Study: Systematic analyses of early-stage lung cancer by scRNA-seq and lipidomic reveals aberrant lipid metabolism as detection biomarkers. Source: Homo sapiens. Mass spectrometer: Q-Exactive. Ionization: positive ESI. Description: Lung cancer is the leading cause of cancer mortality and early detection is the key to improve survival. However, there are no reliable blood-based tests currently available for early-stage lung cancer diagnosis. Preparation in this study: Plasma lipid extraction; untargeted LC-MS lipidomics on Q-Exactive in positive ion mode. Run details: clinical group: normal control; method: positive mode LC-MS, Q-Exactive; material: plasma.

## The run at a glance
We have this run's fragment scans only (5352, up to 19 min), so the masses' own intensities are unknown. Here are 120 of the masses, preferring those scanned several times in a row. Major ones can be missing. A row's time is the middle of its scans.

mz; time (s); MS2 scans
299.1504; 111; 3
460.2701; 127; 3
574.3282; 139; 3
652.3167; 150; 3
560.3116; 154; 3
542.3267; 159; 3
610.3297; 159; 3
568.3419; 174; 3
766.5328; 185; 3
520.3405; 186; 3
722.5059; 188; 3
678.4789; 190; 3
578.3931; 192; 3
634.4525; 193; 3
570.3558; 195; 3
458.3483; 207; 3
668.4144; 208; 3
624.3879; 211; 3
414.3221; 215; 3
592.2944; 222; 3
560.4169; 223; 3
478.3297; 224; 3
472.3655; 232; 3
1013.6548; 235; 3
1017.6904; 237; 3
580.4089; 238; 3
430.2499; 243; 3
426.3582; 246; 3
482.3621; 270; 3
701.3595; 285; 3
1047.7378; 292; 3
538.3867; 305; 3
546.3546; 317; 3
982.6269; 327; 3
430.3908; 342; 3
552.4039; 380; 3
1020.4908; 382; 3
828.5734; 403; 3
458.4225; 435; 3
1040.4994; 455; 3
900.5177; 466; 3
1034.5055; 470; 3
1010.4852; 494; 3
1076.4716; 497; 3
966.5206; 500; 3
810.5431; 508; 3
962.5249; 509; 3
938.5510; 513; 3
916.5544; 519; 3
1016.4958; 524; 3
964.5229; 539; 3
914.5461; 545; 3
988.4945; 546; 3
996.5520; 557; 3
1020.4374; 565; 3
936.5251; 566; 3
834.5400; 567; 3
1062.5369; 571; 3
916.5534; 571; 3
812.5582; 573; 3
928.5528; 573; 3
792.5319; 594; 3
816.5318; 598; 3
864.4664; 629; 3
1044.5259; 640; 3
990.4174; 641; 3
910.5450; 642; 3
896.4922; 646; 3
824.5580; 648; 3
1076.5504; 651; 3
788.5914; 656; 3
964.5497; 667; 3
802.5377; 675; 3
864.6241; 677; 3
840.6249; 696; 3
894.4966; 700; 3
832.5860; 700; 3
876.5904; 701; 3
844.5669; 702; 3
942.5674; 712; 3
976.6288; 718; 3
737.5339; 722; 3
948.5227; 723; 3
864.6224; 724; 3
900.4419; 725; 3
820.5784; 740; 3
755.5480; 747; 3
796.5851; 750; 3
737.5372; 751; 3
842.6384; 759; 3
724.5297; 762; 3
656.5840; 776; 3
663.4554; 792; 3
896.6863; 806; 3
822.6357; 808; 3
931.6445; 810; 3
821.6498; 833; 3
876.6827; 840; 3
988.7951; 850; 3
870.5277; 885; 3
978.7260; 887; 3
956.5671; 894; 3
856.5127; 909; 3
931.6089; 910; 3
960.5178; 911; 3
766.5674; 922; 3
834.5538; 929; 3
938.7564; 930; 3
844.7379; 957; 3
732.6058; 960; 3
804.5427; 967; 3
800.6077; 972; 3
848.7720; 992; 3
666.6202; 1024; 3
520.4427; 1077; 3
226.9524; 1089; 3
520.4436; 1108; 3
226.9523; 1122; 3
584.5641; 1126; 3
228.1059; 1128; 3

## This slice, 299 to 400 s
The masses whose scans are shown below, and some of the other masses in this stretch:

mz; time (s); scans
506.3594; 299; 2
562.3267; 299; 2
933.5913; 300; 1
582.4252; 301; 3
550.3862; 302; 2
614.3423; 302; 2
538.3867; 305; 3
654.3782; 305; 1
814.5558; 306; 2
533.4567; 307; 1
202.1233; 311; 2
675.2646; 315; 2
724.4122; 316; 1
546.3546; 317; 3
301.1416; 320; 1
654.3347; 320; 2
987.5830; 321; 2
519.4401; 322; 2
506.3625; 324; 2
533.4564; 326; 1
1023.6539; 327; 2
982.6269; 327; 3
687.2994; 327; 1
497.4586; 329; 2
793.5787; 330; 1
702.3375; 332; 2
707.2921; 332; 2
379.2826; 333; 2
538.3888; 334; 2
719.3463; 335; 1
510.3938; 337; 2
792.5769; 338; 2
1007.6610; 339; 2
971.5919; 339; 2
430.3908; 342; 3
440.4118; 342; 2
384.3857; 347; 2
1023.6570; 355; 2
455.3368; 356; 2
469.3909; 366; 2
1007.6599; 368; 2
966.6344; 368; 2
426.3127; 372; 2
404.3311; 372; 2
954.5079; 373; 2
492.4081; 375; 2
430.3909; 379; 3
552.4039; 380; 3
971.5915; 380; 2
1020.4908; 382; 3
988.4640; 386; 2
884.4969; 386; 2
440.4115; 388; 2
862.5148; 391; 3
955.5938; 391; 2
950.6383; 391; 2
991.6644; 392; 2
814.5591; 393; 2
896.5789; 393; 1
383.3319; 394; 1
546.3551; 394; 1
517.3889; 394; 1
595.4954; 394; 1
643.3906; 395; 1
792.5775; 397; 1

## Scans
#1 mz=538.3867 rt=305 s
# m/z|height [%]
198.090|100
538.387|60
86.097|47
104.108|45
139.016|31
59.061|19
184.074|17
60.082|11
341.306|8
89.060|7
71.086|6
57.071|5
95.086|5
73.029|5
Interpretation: Ion C27H57NO7P+, likely [M+H]+ of C27H56NO7P; structure open.
Possible structures (probability):
CCCCCCCCCCCCCCCCOCC(COP(=O)(OC)OCC[N+](C)(C)C)OC(C)=O as [M]+ (0.12)
CCCCCCCCCCCCCCCCCC(=O)OCC(O)COP(=O)([O-])OCCC[N+](C)(C)C as [M+H]+ (0.05)
CCCCCCCCCCCCCCCCCC(=O)OCC(COP(=O)(O)OCC[N+](C)(C)C)OC as [M+H]+ (0.03)
something else (0.80)
Peaks:
538.387 C27H57NO7P+ (precursor)
341.306 C21H41O3+ (loss of C6H16NO4P)
198.090 C6H17NO4P+
139.016 C3H8O4P+
104.108 C5H14NO+
95.086 C7H11+
86.097 C5H12N+
73.029 C3H5O2+
71.086 C5H11+
60.082 C3H10N+
57.071 C4H9+

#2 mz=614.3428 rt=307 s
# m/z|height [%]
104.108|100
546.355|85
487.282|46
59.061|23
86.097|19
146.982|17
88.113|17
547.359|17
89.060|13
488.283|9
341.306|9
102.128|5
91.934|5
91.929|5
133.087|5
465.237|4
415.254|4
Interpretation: Fragments with one fitting formula: 104.108 C5H14NO+, 102.128 C6H16N+, 89.060 C4H9O2+, 88.113 C5H14N+, 86.097 C5H12N+, 59.061 C2H7N2+. Often a marker: 104.108 (choline), 86.097 (leucine or isoleucine immonium); isomers are possible. No formula scored well. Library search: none.

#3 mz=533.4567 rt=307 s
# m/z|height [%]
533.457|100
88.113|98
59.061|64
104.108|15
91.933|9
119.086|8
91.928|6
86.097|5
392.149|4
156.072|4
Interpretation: The ion is C32H62NaO4+. This ion alone may not settle the call. Some main peaks are unassigned, so the spectrum may be mixed.

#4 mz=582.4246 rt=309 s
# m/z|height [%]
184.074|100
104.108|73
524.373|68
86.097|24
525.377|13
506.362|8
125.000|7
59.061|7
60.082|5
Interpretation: Fragments with one fitting formula: 104.108 C5H14NO+, 86.097 C5H12N+, 59.061 C2H7N2+. Often a marker: 104.108 (choline); isomers are possible. No formula scored well. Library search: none.

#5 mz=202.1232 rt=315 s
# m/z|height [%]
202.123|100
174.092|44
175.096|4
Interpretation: [M+H]+ of C13H15NO; best candidate, uncertain: 6-ethoxy-2,4-dimethylquinoline, CCOc1ccc2nc(C)cc(C)c2c1.
Possible structures for C13H15NO [M+H]+ (probability):
6-ethoxy-2,4-dimethylquinoline, CCOc1ccc2nc(C)cc(C)c2c1 (0.67)
something else (0.33)
Peaks:
202.123 C13H16NO+ (precursor)
174.092 C11H12NO+ (loss of C2H4)

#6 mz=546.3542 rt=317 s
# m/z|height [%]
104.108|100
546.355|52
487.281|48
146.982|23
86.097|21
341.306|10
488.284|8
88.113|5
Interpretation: Ion C26H54NNaO7P+, likely [M+Na]+ of C26H54NO7P; structure open. Class: Glycerophospholipids.
Peaks:
546.355 C26H54NNaO7P+ (precursor)
487.281 C23H45NaO7P+ (loss of C3H9N)
341.306 C21H41O3+
146.982 C2H5NaO4P+
104.108 C5H14NO+
88.113 C5H14N+
86.097 C5H12N+

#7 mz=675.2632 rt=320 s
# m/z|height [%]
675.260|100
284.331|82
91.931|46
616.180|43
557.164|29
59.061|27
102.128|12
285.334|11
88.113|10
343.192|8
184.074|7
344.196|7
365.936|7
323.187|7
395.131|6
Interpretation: Tentative composition C33H50KO8P2+. This ion alone may not settle the call.

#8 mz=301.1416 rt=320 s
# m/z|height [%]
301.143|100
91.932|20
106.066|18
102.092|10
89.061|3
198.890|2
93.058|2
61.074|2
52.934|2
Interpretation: Fragments with one fitting formula: 106.066 C7H8N+, 89.061 C4H9O2+. No formula scored well. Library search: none.

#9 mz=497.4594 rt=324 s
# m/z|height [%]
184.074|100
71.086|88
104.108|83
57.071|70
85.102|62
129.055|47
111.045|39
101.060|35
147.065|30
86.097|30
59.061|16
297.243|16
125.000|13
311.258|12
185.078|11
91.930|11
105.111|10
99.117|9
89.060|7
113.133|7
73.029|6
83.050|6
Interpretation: Fragments with one fitting formula: 113.133 C8H17+, 104.108 C5H14NO+, 99.117 C7H15+, 89.060 C4H9O2+, 86.097 C5H12N+, 85.102 C6H13+, 73.029 C3H5O2+, 71.086 C5H11+, 59.061 C2H7N2+, 57.071 C4H9+. Often a marker: 104.108 (choline); isomers are possible. No formula scored well. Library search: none.

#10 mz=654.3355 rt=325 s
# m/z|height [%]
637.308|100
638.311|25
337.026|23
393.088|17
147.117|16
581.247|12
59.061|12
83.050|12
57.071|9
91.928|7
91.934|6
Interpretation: [M+NH4]+ of C33H50O8P2; best candidate, uncertain: CC(C)(C)c1ccc(OP2(=O)OCC3(CO2)COP(=O)(Oc2ccc(C(C)(C)C)cc2C(C)(C)C)OC3)c(C(C)(C)C)c1.
Possible structures for C33H50O8P2 [M+NH4]+ (probability):
CC(C)(C)c1ccc(OP2(=O)OCC3(CO2)COP(=O)(Oc2ccc(C(C)(C)C)cc2C(C)(C)C)OC3)c(C(C)(C)C)c1 (0.61)
something else (0.39)
Peaks:
637.308 C33H51O8P2+ (loss of NH3)
581.247 C29H43O8P2+ (loss of C4H11N)
393.088 C15H23O8P2+
147.117 C11H15+
83.050 C5H7O+
57.071 C4H9+

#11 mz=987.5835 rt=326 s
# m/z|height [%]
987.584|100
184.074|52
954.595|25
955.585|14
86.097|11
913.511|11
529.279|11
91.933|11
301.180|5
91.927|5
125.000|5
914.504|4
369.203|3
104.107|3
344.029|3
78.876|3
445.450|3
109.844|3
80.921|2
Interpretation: Fragments with one fitting formula: 104.107 C5H14NO+, 86.097 C5H12N+. No formula scored well. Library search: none.

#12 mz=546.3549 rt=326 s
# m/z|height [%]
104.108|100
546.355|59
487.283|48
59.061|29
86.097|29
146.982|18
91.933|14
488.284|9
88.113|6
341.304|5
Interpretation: Ion C26H54NNaO7P+, likely [M+Na]+ of C26H54NO7P; structure open. Class: Glycerophospholipids.
Peaks:
546.355 C26H54NNaO7P+ (precursor)
487.283 C23H45NaO7P+ (loss of C3H9N)
146.982 C2H5NaO4P+
104.108 C5H14NO+
88.113 C5H14N+
86.097 C5H12N+

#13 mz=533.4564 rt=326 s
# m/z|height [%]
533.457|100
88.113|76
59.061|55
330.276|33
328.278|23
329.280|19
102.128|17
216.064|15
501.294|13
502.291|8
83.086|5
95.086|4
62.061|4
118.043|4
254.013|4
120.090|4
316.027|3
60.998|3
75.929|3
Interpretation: The ion is C32H62NaO4+. This ion alone may not settle the call. Some main peaks are unassigned, so the spectrum may be mixed.

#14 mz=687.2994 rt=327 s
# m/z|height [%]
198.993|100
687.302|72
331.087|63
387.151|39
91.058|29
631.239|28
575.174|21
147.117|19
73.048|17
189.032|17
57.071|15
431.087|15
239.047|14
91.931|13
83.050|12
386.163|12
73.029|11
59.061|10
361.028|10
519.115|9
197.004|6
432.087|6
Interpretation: Losses from the precursor: C4H8 to 631.239. Fragments with one fitting formula: 73.029 C3H5O2+, 59.061 C2H7N2+, 57.071 C4H9+. No formula scored well. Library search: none.

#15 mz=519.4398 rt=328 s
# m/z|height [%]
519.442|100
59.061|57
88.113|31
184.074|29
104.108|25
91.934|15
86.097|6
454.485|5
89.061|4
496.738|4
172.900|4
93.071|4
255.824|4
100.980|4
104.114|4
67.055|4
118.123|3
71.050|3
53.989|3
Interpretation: Fragments with one fitting formula: 118.123 C6H16NO+, 104.108 C5H14NO+, 93.071 C7H9+, 89.061 C4H9O2+, 88.113 C5H14N+, 86.097 C5H12N+, 67.055 C5H7+, 59.061 C2H7N2+. Often a marker: 104.108 (choline); isomers are possible. No formula scored well. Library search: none.

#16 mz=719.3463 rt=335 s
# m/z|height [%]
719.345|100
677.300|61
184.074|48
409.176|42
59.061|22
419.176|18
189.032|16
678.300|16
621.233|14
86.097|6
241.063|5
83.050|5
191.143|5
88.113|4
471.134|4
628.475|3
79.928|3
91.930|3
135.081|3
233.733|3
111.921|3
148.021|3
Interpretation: Losses from the precursor: C3H6 to 677.300. Fragments with one fitting formula: 88.113 C5H14N+, 86.097 C5H12N+, 59.061 C2H7N2+. No formula scored well. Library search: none.

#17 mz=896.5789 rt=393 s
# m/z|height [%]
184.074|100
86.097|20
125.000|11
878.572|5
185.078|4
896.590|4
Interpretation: Probably PC 44:11;O, C52H82NO9P, as [M+H]+.
Peaks:
896.590 C52H83NO9P+ (precursor)
878.572 C52H81NO8P+ (loss of H2O)
125.000 C2H6O4P+
86.097 C5H12N+

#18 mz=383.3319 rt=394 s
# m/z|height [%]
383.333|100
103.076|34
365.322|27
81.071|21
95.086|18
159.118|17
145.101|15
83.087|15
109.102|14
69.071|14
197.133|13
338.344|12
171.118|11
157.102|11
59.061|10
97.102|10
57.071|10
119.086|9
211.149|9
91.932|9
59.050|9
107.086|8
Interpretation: The ion is C27H43O+.
Peaks:
383.333 C27H43O+ (precursor)
365.322 C27H41+ (loss of H2O)
211.149 C16H19+ (loss of C11H24O)
197.133 C15H17+ (loss of C12H26O)
171.118 C13H15+
159.118 C12H15+
157.102 C12H13+
145.101 C11H13+
119.086 C9H11+
109.102 C8H13+
107.086 C8H11+
97.102 C7H13+
95.086 C7H11+
83.087 C6H11+
81.071 C6H9+
69.071 C5H9+
59.050 C3H7O+
57.071 C4H9+

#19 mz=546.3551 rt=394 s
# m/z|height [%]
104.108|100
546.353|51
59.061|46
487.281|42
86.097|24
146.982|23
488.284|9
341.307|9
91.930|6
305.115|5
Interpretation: Ion C26H54NNaO7P+, likely [M+Na]+ of C26H54NO7P; structure open. Class: Glycerophospholipids.
Peaks:
546.353 C26H54NNaO7P+ (precursor)
487.281 C23H45NaO7P+ (loss of C3H9N)
341.307 C21H41O3+
305.115 C11H23NaO6P+
146.982 C2H5NaO4P+
104.108 C5H14NO+
86.097 C5H12N+

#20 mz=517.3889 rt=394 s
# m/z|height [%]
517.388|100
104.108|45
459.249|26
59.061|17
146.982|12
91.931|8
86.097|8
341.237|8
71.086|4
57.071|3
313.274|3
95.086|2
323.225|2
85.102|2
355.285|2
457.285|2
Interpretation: Fragments with one fitting formula: 104.108 C5H14NO+, 95.086 C7H11+, 86.097 C5H12N+, 71.086 C5H11+, 59.061 C2H7N2+, 57.071 C4H9+. Often a marker: 104.108 (choline), 86.097 (leucine or isoleucine immonium); isomers are possible. No formula scored well. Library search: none.

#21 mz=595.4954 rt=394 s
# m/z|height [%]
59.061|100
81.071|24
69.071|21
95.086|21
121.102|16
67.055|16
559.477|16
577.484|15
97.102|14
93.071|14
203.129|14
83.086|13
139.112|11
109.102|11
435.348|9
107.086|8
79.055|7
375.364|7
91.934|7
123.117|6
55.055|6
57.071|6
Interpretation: Tentative composition C36H67O6+.
Peaks:
577.484 C36H65O5+ (loss of H2O)
559.477 C36H63O4+ (loss of 2 H2O)
435.348 C27H47O4+ (loss of C9H20O2)
375.364 C26H47O+
203.129 C10H19O4+
139.112 C9H15O+
123.117 C9H15+
121.102 C9H13+
109.102 C8H13+
107.086 C8H11+
97.102 C7H13+
95.086 C7H11+
93.071 C7H9+
83.086 C6H11+
81.071 C6H9+
79.055 C6H7+
69.071 C5H9+
67.055 C5H7+
57.071 C4H9+
55.055 C4H7+

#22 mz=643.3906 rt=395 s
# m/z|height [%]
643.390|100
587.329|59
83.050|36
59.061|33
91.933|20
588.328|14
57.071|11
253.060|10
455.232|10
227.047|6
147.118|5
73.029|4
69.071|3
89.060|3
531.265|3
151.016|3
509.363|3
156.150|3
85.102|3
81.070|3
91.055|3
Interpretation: Losses from the precursor: C4H8 to 587.329. Fragments with one fitting formula: 147.118 C11H15+, 89.060 C4H9O2+, 73.029 C3H5O2+, 69.071 C5H9+, 59.061 C2H7N2+, 57.071 C4H9+. No formula scored well. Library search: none.

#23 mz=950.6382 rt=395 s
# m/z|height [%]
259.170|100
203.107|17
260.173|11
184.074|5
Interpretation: Tentative composition C56H88NO11+.
Peaks:
259.170 C17H23O2+
203.107 C13H15O2+

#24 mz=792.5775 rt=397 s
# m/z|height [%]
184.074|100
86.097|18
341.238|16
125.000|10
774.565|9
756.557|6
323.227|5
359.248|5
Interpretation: [M+H]+ of PC 34:1;O2, C42H82NO10P.
Peaks:
774.565 C42H81NO9P+ (loss of H2O)
756.557 C42H79NO8P+ (loss of 2 H2O)
125.000 C2H6O4P+
86.097 C5H12N+

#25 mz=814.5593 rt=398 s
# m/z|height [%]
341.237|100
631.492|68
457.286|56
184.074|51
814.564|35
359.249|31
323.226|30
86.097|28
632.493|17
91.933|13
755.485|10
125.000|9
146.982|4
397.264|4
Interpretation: Comes out with scan 24, and together they fit one molecule, C42H82NO10P, as [M+H]+ there and [M+Na]+ here. A weak lead: PC 34:1;O2, C42H82NO10P, [M+Na]+.
Peaks:
814.564 C42H82NNaO10P+ (precursor)
755.485 C39H73NaO10P+ (loss of C3H9N)
323.226 C19H31O4+
146.982 C2H5NaO4P+
86.097 C5H12N+

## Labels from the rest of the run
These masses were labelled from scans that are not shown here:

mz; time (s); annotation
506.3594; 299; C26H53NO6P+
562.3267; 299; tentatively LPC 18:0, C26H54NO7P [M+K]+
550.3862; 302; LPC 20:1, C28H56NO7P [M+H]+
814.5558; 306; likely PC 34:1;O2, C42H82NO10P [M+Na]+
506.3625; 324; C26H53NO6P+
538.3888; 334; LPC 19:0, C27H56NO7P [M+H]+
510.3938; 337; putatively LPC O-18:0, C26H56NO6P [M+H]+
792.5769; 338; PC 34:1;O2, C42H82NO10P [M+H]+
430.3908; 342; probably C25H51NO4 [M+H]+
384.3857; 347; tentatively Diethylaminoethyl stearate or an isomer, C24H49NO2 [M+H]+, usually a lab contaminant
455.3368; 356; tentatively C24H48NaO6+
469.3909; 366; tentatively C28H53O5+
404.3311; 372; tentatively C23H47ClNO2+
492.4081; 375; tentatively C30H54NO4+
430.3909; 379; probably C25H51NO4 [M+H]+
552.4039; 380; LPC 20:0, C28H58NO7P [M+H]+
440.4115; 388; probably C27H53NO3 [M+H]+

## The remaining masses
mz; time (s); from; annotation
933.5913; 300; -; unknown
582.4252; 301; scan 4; unknown
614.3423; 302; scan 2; unknown
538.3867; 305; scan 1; probably C27H56NO7P [M+H]+
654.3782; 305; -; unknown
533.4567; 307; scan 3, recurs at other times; probably C32H62NaO4+ (the spectrum may be mixed) (perhaps background, or a peak's tail)
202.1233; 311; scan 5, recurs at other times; tentatively 6-ethoxy-2,4-dimethylquinoline, C13H15NO [M+H]+ (perhaps background, or a peak's tail)
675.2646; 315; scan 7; tentatively C33H50KO8P2+
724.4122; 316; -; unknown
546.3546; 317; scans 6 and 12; probably C26H54NO7P [M+Na]+
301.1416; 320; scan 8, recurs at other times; unknown (perhaps background, or a peak's tail)
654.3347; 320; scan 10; tentatively CC(C)(C)c1ccc(OP2(=O)OCC3(CO2)COP(=O)(Oc2ccc(C(C)(C)C)cc2C(C)(C)C)OC3)c(C(C)(C)C)c1, C33H50O8P2 [M+NH4]+, usually a lab contaminant
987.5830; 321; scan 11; unknown
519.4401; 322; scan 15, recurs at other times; unknown (perhaps background, or a peak's tail)
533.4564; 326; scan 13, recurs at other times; probably C32H62NaO4+ (the spectrum may be mixed) (perhaps background, or a peak's tail)
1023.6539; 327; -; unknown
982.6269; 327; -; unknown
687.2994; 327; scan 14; unknown
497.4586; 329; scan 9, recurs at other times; unknown (perhaps background, or a peak's tail)
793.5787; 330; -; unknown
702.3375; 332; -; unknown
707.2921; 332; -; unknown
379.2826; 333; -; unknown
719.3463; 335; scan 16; unknown
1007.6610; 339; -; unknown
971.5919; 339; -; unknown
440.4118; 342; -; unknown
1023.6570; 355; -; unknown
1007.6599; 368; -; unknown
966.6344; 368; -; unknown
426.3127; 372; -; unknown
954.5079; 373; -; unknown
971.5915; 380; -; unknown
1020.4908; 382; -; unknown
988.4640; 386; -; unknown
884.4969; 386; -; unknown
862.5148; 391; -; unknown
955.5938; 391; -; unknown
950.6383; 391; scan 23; tentatively C56H88NO11+
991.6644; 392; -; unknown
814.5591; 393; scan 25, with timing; probably [M+Na]+ of the molecule that gives 792.5775 (PC 34:1;O2)
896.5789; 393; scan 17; likely PC 44:11;O, C52H82NO9P [M+H]+
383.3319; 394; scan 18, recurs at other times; C27H43O+ (perhaps background, or a peak's tail)
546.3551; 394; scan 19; probably C26H54NO7P [M+Na]+
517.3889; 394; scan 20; unknown
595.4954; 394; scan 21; tentatively C36H67O6+
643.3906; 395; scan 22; unknown
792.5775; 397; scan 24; PC 34:1;O2, C42H82NO10P [M+H]+

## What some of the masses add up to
- At 397 s, 2 masses probably come from one molecule, PC 34:1;O2 (C42H82NO10P): 792.5775 [M+H]+ and 814.5591 [M+Na]+.